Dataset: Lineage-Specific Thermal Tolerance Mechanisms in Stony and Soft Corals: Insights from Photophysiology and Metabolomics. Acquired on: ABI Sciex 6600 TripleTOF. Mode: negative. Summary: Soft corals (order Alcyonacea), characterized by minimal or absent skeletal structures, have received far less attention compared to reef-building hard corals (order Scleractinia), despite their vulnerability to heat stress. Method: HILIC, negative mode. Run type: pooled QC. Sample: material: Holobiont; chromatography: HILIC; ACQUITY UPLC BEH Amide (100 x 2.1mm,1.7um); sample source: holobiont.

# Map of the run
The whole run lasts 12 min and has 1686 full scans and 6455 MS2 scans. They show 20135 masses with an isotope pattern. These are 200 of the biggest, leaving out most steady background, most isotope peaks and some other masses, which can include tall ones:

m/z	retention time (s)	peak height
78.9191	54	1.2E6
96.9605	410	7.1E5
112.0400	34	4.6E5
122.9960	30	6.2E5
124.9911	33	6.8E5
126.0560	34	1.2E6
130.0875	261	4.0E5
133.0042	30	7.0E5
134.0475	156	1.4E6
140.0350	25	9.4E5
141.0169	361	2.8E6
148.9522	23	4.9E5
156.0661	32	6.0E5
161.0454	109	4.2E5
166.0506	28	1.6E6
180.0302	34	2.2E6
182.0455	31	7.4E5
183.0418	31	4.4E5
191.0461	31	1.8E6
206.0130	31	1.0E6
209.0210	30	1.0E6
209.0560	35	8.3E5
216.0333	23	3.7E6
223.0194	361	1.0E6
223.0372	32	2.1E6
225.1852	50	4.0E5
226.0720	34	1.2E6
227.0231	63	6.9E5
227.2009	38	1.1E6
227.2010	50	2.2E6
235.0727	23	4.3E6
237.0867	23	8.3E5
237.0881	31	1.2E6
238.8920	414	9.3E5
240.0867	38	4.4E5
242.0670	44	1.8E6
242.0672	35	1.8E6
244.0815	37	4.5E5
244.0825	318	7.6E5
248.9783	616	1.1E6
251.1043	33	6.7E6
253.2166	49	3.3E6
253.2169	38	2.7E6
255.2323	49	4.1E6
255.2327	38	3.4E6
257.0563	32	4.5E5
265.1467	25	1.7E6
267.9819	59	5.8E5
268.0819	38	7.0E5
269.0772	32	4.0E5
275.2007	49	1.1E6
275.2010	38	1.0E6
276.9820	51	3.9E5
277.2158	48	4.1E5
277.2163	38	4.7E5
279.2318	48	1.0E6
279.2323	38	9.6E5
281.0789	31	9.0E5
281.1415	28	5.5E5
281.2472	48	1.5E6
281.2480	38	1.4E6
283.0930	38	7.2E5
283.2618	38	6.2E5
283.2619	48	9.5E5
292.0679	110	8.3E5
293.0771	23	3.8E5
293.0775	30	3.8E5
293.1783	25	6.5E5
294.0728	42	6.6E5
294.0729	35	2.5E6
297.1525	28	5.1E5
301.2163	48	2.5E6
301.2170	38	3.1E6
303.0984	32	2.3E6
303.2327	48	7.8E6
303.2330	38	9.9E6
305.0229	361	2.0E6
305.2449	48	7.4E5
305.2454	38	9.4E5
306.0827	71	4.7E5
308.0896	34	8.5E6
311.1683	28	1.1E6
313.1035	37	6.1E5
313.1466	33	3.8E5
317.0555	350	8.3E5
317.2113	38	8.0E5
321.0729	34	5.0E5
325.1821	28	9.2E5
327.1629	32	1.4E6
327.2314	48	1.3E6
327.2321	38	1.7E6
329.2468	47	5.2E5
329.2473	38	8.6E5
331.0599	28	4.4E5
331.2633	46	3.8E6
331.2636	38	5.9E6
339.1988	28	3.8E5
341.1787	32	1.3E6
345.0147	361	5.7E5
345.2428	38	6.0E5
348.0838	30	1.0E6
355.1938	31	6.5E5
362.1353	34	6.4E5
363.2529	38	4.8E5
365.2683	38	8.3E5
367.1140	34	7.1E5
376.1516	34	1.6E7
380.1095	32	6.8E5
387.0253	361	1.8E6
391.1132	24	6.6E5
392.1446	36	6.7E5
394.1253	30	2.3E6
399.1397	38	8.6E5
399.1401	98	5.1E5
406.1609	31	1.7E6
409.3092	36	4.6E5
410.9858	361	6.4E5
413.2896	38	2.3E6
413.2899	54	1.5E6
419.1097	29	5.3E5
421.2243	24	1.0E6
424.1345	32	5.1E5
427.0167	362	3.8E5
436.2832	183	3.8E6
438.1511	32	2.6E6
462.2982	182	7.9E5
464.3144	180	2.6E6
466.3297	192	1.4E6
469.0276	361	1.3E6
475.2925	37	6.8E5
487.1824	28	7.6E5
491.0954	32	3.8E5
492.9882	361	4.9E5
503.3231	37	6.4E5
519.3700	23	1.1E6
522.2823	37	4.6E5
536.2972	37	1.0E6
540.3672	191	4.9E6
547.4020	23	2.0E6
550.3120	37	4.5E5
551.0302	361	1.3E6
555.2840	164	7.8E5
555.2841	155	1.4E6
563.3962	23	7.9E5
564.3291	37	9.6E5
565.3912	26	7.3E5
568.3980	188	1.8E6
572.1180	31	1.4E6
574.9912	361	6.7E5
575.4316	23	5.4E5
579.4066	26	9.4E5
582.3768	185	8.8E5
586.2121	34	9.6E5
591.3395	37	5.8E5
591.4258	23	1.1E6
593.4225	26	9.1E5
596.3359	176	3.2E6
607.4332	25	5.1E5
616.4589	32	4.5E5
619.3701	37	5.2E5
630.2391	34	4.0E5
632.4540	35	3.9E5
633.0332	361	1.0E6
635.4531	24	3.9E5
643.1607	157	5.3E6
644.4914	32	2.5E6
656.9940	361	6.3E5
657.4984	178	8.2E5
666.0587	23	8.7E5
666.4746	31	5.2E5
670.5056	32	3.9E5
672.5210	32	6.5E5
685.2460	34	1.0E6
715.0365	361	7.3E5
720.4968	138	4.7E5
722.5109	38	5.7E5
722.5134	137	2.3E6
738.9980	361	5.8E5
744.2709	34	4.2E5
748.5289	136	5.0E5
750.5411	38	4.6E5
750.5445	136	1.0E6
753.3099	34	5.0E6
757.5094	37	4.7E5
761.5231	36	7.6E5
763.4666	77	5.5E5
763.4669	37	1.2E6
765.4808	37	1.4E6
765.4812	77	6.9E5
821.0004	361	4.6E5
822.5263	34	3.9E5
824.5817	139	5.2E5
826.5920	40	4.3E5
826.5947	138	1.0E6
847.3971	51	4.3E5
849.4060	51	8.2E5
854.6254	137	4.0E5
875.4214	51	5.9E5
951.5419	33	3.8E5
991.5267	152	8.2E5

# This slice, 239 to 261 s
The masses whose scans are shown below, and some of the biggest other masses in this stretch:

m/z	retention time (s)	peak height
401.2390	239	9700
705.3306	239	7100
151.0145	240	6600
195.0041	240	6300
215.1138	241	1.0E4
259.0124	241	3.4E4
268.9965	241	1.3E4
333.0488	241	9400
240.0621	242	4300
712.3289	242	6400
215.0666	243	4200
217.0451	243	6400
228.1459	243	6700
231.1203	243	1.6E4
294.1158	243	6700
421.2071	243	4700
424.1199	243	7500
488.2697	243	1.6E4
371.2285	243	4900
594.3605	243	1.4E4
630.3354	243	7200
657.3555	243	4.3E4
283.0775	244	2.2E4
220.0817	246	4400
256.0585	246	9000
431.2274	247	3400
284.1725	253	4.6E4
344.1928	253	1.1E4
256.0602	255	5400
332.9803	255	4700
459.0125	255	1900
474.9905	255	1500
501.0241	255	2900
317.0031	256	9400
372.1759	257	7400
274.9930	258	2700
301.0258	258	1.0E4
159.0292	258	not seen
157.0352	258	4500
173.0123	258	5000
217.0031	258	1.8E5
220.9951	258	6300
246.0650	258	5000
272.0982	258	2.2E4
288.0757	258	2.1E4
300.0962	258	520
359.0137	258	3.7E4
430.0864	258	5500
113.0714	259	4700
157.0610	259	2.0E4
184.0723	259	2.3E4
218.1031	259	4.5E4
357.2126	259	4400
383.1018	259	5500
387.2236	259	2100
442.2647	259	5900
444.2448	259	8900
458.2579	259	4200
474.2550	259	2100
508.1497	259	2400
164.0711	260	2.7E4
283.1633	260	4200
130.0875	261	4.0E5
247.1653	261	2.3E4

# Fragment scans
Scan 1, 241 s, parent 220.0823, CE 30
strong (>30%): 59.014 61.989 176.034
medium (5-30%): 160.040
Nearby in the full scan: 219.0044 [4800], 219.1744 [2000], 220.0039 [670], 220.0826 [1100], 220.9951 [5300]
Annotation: Ion formula C8H14NO6-; adduct and structure open. Estimated probability 0.91.
Annotated peaks: 59.014 C2H3O2-

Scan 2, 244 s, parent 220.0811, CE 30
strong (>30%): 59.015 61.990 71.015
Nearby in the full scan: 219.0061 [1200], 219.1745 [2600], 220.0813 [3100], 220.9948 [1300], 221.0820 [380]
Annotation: Ion formula probably C8H14NO6-. This scan alone may not settle the call. Some main peaks are unassigned, so the spectrum may be mixed.

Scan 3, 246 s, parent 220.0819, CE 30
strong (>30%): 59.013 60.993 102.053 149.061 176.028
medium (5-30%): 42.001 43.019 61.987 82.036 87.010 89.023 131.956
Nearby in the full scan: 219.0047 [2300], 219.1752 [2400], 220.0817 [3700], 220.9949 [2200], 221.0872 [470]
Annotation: Ion formula probably C8H14NO6-. Estimated probability 0.86.
Annotated peaks: 87.010 C3H3O3-; 60.993 CHO3-; 59.013 C2H3O2-; 43.019 C2H3O-

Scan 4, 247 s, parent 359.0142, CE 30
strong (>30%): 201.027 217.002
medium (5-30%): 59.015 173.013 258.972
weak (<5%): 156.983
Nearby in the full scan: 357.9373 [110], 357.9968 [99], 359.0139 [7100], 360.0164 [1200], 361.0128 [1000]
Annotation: Tentative formulas, best first: C6H17O13P2-, score 0.80. Under C6H17O13P2-: assigned ions: 217.002 C4H11O6P2-, 173.013 C3H11O4P2-, 156.983 C2H7O4P2-, 59.015 C2H3O2-. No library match.

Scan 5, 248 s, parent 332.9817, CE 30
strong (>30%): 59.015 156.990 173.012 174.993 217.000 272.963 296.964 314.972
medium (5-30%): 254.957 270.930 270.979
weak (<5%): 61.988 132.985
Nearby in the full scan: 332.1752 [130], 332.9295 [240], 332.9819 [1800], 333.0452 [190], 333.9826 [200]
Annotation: Mass differences fit H2O to 314.972, C2H4O2 to 272.963. Low-mass fragments fit 59.015 C2H3O2-. Formula: undetermined. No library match.

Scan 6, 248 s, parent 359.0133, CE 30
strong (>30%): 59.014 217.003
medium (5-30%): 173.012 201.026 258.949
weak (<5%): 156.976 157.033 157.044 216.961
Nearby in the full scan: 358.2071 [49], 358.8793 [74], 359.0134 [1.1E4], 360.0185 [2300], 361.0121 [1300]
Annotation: Low-mass fragments fit 59.014 C2H3O2-. Tentative formulas, best first: C11H11N4O6S2-, score 0.16. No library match.

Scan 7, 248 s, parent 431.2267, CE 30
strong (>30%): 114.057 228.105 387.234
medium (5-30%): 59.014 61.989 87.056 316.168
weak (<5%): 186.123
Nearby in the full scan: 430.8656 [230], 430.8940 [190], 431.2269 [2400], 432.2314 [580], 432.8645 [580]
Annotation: Ion C22H31N4O5-, likely [M-H]- of C22H32N4O5; structure open. Estimated probability 0.98. Likely class: Polypeptides.
Chance of each structure for C22H32N4O5 [M-H]-: 0.08 CC(N)C(=O)NC(C(=O)NC(Cc1ccccc1)C(=O)N1CCCC1C(=O)O)C(C)C (in silico); 0.08 CC(N)C(=O)NC(Cc1ccccc1)C(=O)NC(C(=O)N1CCCC1C(=O)O)C(C)C (in silico); 0.84 other
Annotated peaks: 316.168 C17H22N3O3-; 228.105 C14H14NO2-; 114.057 C5H8NO2-; 87.056 C3H7N2O-; 59.014 C2H3O2-

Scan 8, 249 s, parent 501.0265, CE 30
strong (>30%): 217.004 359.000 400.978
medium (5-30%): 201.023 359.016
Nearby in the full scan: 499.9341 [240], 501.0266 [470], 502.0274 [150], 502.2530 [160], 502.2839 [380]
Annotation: Tentative formulas, best first: C15H18O17P-, score 0.43. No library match.

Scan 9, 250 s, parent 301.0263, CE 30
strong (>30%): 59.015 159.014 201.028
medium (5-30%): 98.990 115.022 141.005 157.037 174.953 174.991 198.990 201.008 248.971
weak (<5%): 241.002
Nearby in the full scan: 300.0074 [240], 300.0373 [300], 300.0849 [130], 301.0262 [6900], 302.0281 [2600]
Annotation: Low-mass fragments fit 59.015 C2H3O2-. Formula: undetermined. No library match.

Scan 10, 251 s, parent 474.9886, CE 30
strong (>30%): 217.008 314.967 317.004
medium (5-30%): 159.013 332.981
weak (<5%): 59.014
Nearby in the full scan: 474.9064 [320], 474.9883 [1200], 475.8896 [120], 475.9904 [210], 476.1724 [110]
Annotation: Reads as inorganic or metal-containing ion. This scan alone may not settle the call. Estimated probability 0.78.

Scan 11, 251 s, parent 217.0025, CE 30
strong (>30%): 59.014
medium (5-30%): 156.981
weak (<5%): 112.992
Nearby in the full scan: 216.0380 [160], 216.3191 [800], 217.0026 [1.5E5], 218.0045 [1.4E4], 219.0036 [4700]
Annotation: Mass differences fit C2H4O2 to 156.981. Low-mass fragments fit 59.014 C2H3O2-. Tentative formulas, best first: C5H5N4O4S-, score 0.31. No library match.

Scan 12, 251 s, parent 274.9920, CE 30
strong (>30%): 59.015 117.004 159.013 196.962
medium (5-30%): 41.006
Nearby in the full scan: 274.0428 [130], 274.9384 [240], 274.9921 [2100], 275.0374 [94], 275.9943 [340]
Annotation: Reads as inorganic or metal-containing ion. This scan alone may not settle the call. Estimated probability 0.78.

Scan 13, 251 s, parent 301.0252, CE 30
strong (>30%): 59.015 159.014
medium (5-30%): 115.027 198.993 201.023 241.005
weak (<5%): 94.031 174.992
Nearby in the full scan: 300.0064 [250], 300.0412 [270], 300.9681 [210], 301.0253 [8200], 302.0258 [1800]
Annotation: Mass differences fit C2H4O2 to 241.005. Low-mass fragments fit 59.015 C2H3O2-. Tentative formulas, best first: C9H9N4O6S-, score 0.20. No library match.

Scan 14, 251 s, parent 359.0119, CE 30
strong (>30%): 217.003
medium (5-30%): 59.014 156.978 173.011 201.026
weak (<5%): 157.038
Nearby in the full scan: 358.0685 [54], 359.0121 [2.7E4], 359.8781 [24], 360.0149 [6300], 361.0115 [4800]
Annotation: Tentative formulas, best first: C11H11N4O6S2-, score 0.62; C8H12N2O12P-, score 0.11. If right, neutral C11H12N4O6S2, [M-H]-. Under C11H11N4O6S2-: assigned product ions: 217.003 C5H5N4O4S-, 59.014 C2H3O2-. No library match.

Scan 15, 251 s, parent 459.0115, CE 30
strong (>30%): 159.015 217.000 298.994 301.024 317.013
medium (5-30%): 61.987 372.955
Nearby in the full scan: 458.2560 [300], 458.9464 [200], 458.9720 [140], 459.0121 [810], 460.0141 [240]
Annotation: Reads as inorganic or metal-containing ion. This scan alone may not settle the call. Estimated probability 0.78.

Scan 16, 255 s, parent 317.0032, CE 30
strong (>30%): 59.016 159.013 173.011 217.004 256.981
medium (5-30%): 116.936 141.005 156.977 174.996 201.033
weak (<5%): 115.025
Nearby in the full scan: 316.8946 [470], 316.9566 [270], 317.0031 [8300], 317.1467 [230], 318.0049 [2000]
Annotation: Mass differences fit C2H4O2 to 256.981. Tentative formulas, best first: C9H9N4O5S2-, score 0.09. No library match.

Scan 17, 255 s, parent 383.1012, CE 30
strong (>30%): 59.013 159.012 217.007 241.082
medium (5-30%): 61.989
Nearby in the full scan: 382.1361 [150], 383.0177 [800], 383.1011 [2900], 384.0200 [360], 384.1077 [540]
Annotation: Low-mass fragments fit 59.013 C2H3O2-. Tentative formulas, best first: C15H19N4O6S-, score 0.25. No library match.

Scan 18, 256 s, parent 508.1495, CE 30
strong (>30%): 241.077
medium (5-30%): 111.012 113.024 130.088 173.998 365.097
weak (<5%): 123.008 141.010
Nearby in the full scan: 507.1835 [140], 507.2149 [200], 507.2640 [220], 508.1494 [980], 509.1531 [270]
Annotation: Formula: undetermined. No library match.

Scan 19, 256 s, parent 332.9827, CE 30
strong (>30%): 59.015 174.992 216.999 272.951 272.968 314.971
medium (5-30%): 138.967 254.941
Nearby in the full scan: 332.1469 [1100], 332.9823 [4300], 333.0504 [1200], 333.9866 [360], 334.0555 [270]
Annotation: Mass differences fit H2O to 314.971. Low-mass fragments fit 59.015 C2H3O2-. Formula: undetermined. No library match.

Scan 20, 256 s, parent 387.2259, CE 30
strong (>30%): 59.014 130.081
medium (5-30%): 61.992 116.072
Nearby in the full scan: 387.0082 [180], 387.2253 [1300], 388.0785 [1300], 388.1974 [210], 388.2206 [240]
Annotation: Ion C17H31N4O6-, likely [M-H]- of C17H32N4O6; structure open. This scan alone may not settle the call. Estimated probability 0.90.
Annotated peaks: 116.072 C5H10NO2-; 59.014 C2H3O2-

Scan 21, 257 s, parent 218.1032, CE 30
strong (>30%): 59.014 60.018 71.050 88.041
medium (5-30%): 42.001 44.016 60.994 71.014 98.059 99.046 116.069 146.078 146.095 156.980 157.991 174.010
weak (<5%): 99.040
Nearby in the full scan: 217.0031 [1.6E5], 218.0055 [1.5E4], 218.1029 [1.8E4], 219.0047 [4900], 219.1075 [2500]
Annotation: [M-H]- of C9H17NO5, probably pantothenic acid, CC(C)(CO)C(O)C(=O)NCCC(=O)O. Estimated probability 0.77. Likely class: Organooxygen compounds.
Chance of each structure for C9H17NO5 [M-H]-: 0.77 pantothenic acid, CC(C)(CO)C(O)C(=O)NCCC(=O)O; 0.04 CC(C)(CO)C(O)C(=O)OCCC(N)=O; 0.19 other
Annotated peaks: 99.046 C5H7O2-; 88.041 C3H6NO2-; 71.050 C4H7O- from *C(C)(C)CO; 71.014 C3H3O2-; 60.994 CHO3-; 59.014 C2H3O2- acetate or sugar cross-ring ion; 44.016 CH2NO-

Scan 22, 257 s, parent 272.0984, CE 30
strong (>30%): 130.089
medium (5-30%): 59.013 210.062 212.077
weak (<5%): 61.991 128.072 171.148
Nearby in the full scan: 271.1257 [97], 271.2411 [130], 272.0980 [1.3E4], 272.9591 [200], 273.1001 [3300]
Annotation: Low-mass fragments fit 130.089 C6H12NO2-, 59.013 C2H3O2-. Formula: undetermined. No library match.

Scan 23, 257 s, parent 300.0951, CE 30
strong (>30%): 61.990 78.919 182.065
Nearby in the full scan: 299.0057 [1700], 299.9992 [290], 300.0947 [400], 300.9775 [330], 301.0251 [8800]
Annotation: Ion formula C10H14N5O6-; adduct and structure open. This ion alone may not settle the call. Some main peaks are unassigned, so the spectrum may be mixed. The spectrum may be mixed.

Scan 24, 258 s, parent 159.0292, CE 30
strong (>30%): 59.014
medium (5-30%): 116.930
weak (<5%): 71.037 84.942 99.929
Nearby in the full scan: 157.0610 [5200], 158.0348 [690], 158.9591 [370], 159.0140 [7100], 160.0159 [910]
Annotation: Ion formula C6H7O5-; adduct and structure open. May be an in-source fragment. Estimated probability 1.00.
Annotated peaks: 59.014 C2H3O2-

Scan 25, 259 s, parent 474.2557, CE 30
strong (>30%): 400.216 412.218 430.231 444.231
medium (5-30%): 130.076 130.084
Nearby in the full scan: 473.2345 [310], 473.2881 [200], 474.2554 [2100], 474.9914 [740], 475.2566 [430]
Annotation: Ion formula probably C22H41N3O4PS-. This ion alone may not settle the call. Estimated probability 0.74.
Annotated peaks: 430.231 C20H37N3O3PS- loss of C2H4O

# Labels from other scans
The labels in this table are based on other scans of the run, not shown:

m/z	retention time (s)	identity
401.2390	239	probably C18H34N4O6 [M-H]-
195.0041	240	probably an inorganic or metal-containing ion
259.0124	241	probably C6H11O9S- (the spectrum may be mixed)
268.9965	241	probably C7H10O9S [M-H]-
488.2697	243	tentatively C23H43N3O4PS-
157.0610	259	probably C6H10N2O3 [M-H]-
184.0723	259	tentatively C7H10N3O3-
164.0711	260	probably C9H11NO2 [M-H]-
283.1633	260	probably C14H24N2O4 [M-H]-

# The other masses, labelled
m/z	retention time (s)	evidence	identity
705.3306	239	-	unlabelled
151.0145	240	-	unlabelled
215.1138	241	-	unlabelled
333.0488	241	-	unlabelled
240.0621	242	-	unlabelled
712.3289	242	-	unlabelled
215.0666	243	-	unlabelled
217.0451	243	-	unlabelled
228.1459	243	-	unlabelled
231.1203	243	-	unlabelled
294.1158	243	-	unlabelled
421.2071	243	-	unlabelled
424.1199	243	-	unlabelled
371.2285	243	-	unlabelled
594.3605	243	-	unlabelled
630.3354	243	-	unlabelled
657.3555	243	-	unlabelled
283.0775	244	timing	probably [M+NO3]- of the molecule that gives 220.0817 (C8H15NO6)
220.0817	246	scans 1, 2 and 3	C8H14NO6-, which with 256.0585 and 283.0775 fits [M-H]- of C8H15NO6
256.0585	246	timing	probably [M+Cl]- of the molecule that gives 220.0817 (C8H15NO6)
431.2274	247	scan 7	probably C22H32N4O5 [M-H]-
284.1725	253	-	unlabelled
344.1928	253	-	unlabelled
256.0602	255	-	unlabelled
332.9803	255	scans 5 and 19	unlabelled
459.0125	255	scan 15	probably an inorganic or metal-containing ion
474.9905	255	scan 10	probably an inorganic or metal-containing ion
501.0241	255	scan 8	unlabelled
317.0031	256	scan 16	unlabelled
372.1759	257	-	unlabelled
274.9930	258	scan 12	probably an inorganic or metal-containing ion
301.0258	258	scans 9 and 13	unlabelled
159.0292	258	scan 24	C6H7O5- (not in the survey scan, so doubtful)
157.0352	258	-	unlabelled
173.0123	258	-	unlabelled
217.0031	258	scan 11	unlabelled
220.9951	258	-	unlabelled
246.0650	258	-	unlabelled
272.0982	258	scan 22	unlabelled
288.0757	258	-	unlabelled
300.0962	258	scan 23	probably C10H14N5O6- (the spectrum may be mixed)
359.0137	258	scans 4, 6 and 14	unlabelled
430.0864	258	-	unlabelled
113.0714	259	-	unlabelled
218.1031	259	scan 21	likely pantothenic acid, C9H17NO5 [M-H]-
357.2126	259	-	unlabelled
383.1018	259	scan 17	unlabelled
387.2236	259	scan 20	probably C17H32N4O6 [M-H]-
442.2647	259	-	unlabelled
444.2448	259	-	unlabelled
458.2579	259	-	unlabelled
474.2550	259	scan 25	tentatively C22H41N3O4PS-
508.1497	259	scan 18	unlabelled
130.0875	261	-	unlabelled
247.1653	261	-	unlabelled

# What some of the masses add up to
- At 246 s, 3 masses probably come from one molecule, C8H15NO6: 220.0817 [M-H]-, 256.0585 [M+Cl]- and 283.0775 [M+NO3]-.